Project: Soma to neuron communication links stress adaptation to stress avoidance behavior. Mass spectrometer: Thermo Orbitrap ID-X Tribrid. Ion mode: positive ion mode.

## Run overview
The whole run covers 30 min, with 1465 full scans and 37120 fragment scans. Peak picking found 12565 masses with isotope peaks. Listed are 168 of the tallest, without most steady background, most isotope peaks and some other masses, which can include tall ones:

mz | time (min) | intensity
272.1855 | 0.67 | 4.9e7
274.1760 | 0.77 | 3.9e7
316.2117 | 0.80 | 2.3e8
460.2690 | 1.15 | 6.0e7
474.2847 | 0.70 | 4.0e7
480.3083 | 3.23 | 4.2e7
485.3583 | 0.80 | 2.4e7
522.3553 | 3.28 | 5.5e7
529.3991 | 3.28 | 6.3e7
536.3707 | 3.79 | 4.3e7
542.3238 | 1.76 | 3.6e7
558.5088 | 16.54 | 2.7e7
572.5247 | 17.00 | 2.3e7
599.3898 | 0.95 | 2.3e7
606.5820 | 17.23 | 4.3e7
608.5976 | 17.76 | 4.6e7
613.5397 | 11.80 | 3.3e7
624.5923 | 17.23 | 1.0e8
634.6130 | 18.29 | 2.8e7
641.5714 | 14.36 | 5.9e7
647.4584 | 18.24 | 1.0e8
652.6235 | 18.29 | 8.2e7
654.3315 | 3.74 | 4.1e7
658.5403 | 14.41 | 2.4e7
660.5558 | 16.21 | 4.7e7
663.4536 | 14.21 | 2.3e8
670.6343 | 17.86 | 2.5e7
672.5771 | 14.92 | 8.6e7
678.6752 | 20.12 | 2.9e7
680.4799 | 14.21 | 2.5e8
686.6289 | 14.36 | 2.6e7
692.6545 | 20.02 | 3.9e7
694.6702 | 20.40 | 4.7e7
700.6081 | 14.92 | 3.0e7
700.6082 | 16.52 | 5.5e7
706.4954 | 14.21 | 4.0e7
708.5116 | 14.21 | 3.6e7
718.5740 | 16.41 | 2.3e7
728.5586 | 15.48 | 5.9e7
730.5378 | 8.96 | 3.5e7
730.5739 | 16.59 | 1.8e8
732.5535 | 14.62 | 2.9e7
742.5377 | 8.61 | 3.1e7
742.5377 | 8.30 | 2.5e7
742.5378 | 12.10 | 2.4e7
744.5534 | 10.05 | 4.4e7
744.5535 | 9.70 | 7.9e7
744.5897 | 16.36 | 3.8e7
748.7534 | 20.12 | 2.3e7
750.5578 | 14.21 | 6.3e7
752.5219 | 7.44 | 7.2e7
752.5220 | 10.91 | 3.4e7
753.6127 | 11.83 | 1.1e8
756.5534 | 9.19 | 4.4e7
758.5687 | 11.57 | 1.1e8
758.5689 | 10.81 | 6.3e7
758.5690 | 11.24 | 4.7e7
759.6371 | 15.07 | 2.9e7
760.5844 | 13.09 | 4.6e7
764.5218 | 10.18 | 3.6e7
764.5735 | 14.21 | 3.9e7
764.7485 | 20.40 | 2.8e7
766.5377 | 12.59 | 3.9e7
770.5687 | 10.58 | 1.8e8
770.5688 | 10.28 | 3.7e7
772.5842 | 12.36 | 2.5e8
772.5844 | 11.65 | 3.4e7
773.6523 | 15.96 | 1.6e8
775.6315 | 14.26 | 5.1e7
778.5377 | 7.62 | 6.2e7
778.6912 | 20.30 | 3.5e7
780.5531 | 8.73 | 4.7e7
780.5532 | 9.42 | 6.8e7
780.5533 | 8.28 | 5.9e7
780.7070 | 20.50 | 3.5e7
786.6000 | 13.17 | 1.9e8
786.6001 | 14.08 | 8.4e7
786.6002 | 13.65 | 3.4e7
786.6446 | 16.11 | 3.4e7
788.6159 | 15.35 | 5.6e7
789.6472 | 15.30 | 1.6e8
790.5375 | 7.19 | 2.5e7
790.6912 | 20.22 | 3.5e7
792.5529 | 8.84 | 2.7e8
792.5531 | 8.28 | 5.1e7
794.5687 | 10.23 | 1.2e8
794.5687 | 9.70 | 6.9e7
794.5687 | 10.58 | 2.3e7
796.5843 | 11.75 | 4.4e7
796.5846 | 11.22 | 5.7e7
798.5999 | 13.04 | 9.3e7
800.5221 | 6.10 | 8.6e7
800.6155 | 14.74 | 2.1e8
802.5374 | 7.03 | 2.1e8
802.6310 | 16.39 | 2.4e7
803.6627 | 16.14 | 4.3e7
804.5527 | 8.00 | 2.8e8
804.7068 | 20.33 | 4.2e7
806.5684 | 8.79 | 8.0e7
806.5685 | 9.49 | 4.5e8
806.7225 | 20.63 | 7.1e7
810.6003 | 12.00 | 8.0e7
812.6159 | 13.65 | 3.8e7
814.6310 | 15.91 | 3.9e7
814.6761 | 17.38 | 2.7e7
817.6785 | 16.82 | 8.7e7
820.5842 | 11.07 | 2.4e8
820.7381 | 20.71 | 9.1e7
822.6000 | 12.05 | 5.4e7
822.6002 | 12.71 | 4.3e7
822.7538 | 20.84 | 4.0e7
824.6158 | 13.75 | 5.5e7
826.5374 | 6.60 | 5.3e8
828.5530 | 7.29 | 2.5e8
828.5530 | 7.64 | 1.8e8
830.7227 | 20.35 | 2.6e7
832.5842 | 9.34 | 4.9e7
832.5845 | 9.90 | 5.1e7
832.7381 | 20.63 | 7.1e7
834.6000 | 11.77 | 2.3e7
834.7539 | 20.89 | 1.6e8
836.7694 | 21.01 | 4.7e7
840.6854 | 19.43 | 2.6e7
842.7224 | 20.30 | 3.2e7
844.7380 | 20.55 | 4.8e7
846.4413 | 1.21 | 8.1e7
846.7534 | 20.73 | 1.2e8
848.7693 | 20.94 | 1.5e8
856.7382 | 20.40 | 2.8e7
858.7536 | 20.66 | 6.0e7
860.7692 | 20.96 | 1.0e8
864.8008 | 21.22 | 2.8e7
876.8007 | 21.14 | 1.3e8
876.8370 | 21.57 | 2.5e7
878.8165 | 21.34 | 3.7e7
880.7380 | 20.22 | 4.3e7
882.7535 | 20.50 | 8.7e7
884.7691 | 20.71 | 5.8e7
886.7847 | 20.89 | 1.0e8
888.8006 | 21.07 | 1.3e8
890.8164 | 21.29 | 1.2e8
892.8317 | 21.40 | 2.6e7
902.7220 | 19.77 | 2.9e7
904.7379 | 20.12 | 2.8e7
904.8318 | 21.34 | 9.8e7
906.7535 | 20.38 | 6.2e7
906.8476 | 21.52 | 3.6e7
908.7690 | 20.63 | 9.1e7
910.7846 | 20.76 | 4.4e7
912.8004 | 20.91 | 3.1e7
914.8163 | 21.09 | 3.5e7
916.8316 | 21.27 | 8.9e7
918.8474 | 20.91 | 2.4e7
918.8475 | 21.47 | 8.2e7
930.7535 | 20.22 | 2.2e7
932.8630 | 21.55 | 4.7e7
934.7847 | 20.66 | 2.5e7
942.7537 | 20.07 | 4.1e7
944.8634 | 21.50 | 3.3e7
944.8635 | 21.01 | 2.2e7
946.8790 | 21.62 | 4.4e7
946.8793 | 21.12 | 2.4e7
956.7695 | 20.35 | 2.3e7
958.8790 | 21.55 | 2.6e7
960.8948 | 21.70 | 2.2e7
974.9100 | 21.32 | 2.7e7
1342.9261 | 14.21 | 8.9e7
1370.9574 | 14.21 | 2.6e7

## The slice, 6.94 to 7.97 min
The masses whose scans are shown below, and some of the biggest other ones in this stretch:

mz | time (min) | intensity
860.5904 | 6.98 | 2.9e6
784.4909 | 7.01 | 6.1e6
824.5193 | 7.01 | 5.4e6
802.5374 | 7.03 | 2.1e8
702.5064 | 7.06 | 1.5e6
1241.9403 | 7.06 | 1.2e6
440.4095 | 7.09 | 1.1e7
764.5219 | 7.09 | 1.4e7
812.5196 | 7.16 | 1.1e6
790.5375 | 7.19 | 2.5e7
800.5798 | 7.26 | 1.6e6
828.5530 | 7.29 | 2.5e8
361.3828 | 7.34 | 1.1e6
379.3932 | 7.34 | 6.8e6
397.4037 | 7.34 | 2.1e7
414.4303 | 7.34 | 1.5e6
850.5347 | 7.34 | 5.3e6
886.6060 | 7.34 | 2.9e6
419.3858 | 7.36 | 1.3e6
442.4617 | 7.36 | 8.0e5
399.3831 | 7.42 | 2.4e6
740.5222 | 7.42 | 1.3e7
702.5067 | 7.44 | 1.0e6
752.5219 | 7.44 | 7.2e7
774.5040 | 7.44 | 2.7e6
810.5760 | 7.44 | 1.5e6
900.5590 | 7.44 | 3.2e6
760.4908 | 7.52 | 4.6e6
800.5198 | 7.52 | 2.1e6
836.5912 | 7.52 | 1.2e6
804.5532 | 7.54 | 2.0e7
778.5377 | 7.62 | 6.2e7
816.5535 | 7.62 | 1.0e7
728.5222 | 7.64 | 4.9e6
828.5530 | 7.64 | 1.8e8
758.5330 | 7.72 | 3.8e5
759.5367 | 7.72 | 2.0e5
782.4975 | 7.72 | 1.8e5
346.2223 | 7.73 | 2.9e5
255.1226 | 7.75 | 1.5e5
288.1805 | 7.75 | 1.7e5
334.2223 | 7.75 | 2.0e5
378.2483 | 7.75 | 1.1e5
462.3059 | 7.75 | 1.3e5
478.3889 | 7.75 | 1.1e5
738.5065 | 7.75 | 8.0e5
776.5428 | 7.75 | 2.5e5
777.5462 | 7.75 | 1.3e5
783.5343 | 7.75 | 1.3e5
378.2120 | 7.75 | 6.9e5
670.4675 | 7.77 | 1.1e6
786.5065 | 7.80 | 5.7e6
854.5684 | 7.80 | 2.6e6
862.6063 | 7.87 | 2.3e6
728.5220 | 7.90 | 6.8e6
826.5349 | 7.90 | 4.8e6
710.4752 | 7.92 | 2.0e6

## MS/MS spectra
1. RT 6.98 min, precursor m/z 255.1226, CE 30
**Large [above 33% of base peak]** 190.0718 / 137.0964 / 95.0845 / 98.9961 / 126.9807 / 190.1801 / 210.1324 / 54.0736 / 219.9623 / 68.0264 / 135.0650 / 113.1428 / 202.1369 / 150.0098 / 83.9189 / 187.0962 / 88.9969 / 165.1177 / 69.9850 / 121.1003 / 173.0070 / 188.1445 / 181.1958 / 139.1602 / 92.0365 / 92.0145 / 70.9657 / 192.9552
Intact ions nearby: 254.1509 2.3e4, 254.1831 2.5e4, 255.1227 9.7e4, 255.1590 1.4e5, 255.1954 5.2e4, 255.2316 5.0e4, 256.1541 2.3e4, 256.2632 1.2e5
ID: Ion formula probably C13H19O5+. A better scan would help confirm this. Much of the strong signal is not assigned to this ion. The spectrum may be mixed.

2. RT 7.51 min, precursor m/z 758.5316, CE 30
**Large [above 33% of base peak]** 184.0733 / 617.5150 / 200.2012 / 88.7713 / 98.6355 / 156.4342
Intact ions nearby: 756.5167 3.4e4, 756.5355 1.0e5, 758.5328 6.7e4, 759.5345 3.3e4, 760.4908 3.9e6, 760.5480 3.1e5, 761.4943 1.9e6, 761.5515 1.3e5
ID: Ion formula probably C41H77NO9P+.

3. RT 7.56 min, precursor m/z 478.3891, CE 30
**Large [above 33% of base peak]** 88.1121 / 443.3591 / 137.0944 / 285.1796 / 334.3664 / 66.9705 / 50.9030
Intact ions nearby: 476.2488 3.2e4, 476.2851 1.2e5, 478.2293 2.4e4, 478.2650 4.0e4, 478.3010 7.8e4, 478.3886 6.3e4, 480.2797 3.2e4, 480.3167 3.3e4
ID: Ion formula probably C29H52NO4+. Much of the strong signal is not assigned to this ion. The spectrum may be mixed.

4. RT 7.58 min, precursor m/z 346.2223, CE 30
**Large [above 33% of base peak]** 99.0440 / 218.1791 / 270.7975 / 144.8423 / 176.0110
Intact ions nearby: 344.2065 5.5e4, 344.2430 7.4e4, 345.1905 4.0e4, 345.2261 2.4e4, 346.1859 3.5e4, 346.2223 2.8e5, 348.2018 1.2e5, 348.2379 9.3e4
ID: Ion formula probably C17H32NO6+. A better scan would help confirm this. Much of the strong signal is not assigned to this ion.

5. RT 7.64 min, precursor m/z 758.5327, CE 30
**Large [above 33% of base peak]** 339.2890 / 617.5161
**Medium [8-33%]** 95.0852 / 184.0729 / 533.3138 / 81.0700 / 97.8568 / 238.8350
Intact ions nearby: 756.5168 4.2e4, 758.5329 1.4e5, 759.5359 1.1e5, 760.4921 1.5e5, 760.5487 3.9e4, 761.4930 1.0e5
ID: The ion is C41H77NO9P+. Class: Glycerophospholipids.
Peak assignments: 339.2890: C21H39O3+; 184.0729: C5H15NO4P+; 95.0852: C7H11+; 81.0700: C6H9+

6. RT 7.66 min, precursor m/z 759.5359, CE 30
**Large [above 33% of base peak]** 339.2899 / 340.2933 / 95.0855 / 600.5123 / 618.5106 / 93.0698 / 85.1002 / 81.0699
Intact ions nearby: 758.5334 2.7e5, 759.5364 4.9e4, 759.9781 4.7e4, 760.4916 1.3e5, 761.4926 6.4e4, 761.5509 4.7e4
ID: Ion formula probably C41H77NO9P+. The selected precursor is its M+1 isotope peak.

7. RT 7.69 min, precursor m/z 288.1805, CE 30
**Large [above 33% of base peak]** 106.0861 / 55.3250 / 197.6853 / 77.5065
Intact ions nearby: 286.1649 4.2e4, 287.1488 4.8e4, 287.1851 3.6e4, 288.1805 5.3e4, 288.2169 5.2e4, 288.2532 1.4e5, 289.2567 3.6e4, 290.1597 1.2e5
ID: The ion is C14H26NO5+. A better scan would help confirm this. Much of the strong signal is not assigned to this ion. The spectrum may be mixed.

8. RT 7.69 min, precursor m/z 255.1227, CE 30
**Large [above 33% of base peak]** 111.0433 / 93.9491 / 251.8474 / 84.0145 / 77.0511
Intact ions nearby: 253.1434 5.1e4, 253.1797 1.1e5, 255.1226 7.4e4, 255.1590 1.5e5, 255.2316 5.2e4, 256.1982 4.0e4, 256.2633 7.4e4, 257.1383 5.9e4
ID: Ion formula probably C13H19O5+. A better scan would help confirm this. Much of the strong signal is not assigned to this ion. The spectrum may be mixed.

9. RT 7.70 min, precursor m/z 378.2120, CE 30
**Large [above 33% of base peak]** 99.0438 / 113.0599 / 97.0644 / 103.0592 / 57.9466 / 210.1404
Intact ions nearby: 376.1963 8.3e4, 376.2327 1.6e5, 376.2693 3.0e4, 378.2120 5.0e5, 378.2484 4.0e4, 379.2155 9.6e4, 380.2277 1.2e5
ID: Ion formula probably C17H32NO8+. A better scan would help confirm this.
Peak assignments: 210.1404: C16H18+•; 113.0599: C6H9O2+; 99.0438: C5H7O2+; 97.0644: C6H9O+

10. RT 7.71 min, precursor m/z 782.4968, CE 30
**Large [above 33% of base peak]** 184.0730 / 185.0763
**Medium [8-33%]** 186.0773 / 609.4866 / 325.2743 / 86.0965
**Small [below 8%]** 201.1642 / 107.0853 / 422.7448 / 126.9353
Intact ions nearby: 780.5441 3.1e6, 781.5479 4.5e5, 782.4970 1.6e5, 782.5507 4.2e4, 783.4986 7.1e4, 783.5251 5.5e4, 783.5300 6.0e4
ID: Ion formula probably C42H73NO10P+.
Peak assignments: 609.4866: C40H65O4+; 201.1642: C15H21+; 184.0730: C5H15NO4P+; 107.0853: C8H11+; 86.0965: C5H12N+

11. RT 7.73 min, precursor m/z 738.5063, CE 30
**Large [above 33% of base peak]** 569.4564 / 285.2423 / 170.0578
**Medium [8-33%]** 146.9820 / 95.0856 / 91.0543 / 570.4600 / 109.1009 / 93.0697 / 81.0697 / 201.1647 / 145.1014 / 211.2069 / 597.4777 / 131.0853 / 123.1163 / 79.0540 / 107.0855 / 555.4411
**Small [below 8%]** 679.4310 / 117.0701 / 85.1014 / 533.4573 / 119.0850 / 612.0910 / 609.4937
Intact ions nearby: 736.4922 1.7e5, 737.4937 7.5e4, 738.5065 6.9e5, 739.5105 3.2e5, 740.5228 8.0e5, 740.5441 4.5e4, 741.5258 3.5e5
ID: Ion C41H73NO8P+, likely [M+H]+ of C41H72NO8P; structure open. Class: Glycerophospholipids.
Structure candidates for C41H72NO8P [M+H]+, most likely first: CCC=CCC=CCC=CCC=CCC=CCCCC(=O)OCC(COP(=O)(O)OCCN(C)C)OC(=O)CCCCCCCCCCCCC (20%); CCC=CCC=CCC=CCC=CCC=CCCCC(=O)OC(COC(=O)CCCCCCCCCCCCC)COP(=O)(O)OCCN(C)C (19%); not listed (61%)
Peak assignments: 679.4310: C38H64O8P+ loss of C3H9N; 569.4564: C37H61O4+; 555.4411: C36H59O4+; 285.2423: C17H33O3+; 170.0578: C4H13NO4P+; 145.1014: C11H13+; 131.0853: C10H11+; 123.1163: C9H15+; 119.0850: C9H11+; 117.0701: C9H9+; 109.1009: C8H13+; 107.0855: C8H11+; 95.0856: C7H11+; 93.0697: C7H9+; 91.0543: C7H7+; 85.1014: C6H13+; 81.0697: C6H9+; 79.0540: C6H7+

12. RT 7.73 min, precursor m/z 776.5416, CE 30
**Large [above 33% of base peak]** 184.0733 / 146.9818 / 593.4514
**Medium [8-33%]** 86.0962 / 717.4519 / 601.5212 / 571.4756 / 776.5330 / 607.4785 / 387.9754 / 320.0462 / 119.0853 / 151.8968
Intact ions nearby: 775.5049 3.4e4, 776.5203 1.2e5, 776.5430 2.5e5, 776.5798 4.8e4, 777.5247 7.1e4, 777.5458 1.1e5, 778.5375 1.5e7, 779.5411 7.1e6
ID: Small ions: 119.0853 C9H11+, 86.0962 C5H12N+.

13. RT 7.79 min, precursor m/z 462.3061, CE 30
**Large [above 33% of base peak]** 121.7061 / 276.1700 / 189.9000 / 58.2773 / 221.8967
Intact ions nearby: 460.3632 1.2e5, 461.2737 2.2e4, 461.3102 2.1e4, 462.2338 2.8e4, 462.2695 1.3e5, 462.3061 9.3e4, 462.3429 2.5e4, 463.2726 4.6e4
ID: Ion formula probably C23H44NO8+. This ion alone may not settle the call. Much of the strong signal is not assigned to this ion. The spectrum may be mixed.

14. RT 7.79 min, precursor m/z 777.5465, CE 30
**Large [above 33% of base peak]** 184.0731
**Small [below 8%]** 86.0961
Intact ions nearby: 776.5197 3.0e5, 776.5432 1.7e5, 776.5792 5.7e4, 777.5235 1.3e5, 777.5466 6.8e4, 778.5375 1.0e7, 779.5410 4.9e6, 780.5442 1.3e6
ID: A weak lead: PS 35:1, C41H78NO10P, [M+H]+. The selected precursor is its M+1 isotope peak. The spectrum may be mixed.

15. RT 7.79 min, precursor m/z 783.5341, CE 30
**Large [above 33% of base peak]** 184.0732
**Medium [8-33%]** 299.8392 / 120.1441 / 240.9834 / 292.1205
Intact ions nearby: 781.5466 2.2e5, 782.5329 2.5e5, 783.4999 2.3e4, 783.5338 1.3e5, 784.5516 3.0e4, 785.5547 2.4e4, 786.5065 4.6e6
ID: A weak lead: PE 38:5;O, C43H76NO9P, [M+H]+. The selected precursor is its M+1 isotope peak.

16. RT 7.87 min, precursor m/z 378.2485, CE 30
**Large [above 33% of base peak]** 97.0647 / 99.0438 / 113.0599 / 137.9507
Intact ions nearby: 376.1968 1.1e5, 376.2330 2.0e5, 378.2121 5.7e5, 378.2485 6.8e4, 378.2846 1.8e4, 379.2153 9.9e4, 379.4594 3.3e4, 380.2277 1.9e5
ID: Ion formula probably C18H36NO7+. The spectrum may be mixed.
Peak assignments: 113.0599: C6H9O2+; 99.0438: C5H7O2+; 97.0647: C6H9O+

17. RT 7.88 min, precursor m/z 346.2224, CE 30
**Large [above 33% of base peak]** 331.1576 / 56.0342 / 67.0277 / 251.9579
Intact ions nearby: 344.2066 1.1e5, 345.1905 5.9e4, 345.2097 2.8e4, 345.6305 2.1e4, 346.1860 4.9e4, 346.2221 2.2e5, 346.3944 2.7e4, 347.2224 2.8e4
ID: Ion formula probably C17H32NO6+. A better scan would help confirm this. Much of the strong signal is not assigned to this ion.

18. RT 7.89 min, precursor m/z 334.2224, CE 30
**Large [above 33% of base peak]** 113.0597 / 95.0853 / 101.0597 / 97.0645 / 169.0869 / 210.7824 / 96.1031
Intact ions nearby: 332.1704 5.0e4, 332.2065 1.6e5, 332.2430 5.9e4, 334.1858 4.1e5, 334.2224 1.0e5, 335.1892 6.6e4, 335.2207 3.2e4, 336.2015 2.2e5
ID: The ion is C16H32NO6+. A better scan would help confirm this. The spectrum may be mixed.
Peak assignments: 113.0597: C6H9O2+; 101.0597: C5H9O2+; 97.0645: C6H9O+; 95.0853: C7H11+

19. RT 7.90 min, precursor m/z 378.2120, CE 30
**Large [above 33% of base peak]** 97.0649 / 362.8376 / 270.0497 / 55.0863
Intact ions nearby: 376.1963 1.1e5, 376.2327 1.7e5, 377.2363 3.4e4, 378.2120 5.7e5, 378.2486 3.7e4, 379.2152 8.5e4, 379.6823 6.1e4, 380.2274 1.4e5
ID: Ion formula probably C17H32NO8+. A better scan would help confirm this. Much of the strong signal is not assigned to this ion.

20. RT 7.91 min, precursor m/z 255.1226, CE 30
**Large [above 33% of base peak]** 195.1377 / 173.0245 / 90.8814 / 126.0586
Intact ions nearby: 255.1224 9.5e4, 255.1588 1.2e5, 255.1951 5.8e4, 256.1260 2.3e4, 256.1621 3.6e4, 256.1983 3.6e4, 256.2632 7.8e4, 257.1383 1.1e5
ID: Ion formula probably C13H19O5+. A better scan would help confirm this. Much of the strong signal is not assigned to this ion. The spectrum may be mixed.

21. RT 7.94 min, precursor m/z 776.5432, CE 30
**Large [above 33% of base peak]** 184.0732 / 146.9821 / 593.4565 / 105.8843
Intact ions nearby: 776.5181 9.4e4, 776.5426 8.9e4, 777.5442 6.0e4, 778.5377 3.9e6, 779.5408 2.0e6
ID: Ion formula probably C41H79NO10P+. The spectrum may be mixed.
Peak assignments: 593.4565: C39H61O4+; 184.0732: C5H15NO4P+

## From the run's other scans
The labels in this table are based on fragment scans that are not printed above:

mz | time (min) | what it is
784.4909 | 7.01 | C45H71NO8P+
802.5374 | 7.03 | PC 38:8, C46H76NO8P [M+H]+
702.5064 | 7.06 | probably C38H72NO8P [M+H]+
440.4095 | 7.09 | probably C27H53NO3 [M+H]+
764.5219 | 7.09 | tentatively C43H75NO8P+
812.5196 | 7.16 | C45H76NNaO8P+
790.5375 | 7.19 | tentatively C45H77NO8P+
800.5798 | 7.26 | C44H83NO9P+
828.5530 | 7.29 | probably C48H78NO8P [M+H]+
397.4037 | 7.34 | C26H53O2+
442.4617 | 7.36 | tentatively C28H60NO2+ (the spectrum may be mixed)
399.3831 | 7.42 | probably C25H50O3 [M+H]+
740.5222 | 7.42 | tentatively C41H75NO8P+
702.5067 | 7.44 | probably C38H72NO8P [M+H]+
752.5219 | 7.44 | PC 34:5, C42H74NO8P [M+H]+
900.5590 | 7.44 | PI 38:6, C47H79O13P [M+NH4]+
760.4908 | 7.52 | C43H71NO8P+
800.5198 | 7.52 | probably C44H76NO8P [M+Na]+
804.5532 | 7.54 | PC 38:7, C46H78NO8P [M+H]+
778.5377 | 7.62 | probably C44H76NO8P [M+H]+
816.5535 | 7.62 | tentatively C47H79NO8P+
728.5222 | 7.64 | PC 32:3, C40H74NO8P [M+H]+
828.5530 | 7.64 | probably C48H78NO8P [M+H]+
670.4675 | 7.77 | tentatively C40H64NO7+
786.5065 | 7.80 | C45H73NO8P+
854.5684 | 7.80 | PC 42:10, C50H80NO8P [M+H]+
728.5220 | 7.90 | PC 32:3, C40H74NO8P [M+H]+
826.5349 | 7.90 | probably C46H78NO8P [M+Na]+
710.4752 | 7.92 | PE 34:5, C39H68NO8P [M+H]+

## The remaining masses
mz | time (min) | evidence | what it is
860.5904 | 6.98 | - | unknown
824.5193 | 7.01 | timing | probably [M+Na]+ of the molecule that gives 802.5374 (PC 38:8)
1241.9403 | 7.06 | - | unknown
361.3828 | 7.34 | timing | probably [M+H-2H2O]+ of the molecule that gives 397.4037 (C26H52O2)
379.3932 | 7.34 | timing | probably [M+H-H2O]+ of the molecule that gives 397.4037 (C26H52O2)
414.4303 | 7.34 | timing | probably [M+NH4]+ of the molecule that gives 397.4037 (C26H52O2)
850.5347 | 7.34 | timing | probably [M+Na]+ of the molecule that gives 828.5530 (C48H78NO8P)
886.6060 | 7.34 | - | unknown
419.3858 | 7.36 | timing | probably [M+Na]+ of the molecule that gives 397.4037 (C26H52O2)
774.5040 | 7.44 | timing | probably [M+Na]+ of the molecule that gives 752.5219 (PC 34:5)
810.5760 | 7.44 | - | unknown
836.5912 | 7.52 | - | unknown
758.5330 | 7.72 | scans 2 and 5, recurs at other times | tentatively C41H77NO9P+ (perhaps background, or a peak's tail)
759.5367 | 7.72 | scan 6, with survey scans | probably an isotope peak of 758.5330
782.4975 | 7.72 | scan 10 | tentatively C42H73NO10P+
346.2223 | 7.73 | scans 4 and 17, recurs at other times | tentatively C17H32NO6+ (the spectrum may be mixed) (perhaps background, or a peak's tail)
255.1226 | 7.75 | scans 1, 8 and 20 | tentatively C13H19O5+ (the spectrum may be mixed)
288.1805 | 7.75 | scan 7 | probably C14H26NO5+ (the spectrum may be mixed)
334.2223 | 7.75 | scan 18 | probably C16H32NO6+ (the spectrum may be mixed)
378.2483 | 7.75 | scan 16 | tentatively C18H36NO7+ (the spectrum may be mixed)
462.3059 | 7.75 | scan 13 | tentatively C23H44NO8+ (the spectrum may be mixed)
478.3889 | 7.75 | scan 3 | tentatively C29H52NO4+ (the spectrum may be mixed)
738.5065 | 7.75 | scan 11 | probably C41H72NO8P [M+H]+
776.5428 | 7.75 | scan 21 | tentatively C41H79NO10P+ (the spectrum may be mixed)
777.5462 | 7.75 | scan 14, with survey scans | probably an isotope peak of 776.5428
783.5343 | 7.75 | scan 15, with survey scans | probably an isotope peak of 782.5325
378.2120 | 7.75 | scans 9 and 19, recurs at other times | tentatively C17H32NO8+ (perhaps background, or a peak's tail)
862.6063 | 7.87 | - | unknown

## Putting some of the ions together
- At 7.03 min, 2 masses probably come from one molecule, PC 38:8 (C46H76NO8P): 802.5374 [M+H]+ and 824.5193 [M+Na]+.
- At 7.29 min, 2 masses probably come from one molecule, C48H78NO8P: 828.5530 [M+H]+ and 850.5347 [M+Na]+.
- At 7.34 min, 5 masses probably come from one molecule, C26H52O2: 397.4037 [M+H]+, 419.3858 [M+Na]+, 414.4303 [M+NH4]+, 379.3932 [M+H-H2O]+ and 361.3828 [M+H-2H2O]+.
- At 7.44 min, 2 masses probably come from one molecule, PC 34:5 (C42H74NO8P): 752.5219 [M+H]+ and 774.5040 [M+Na]+.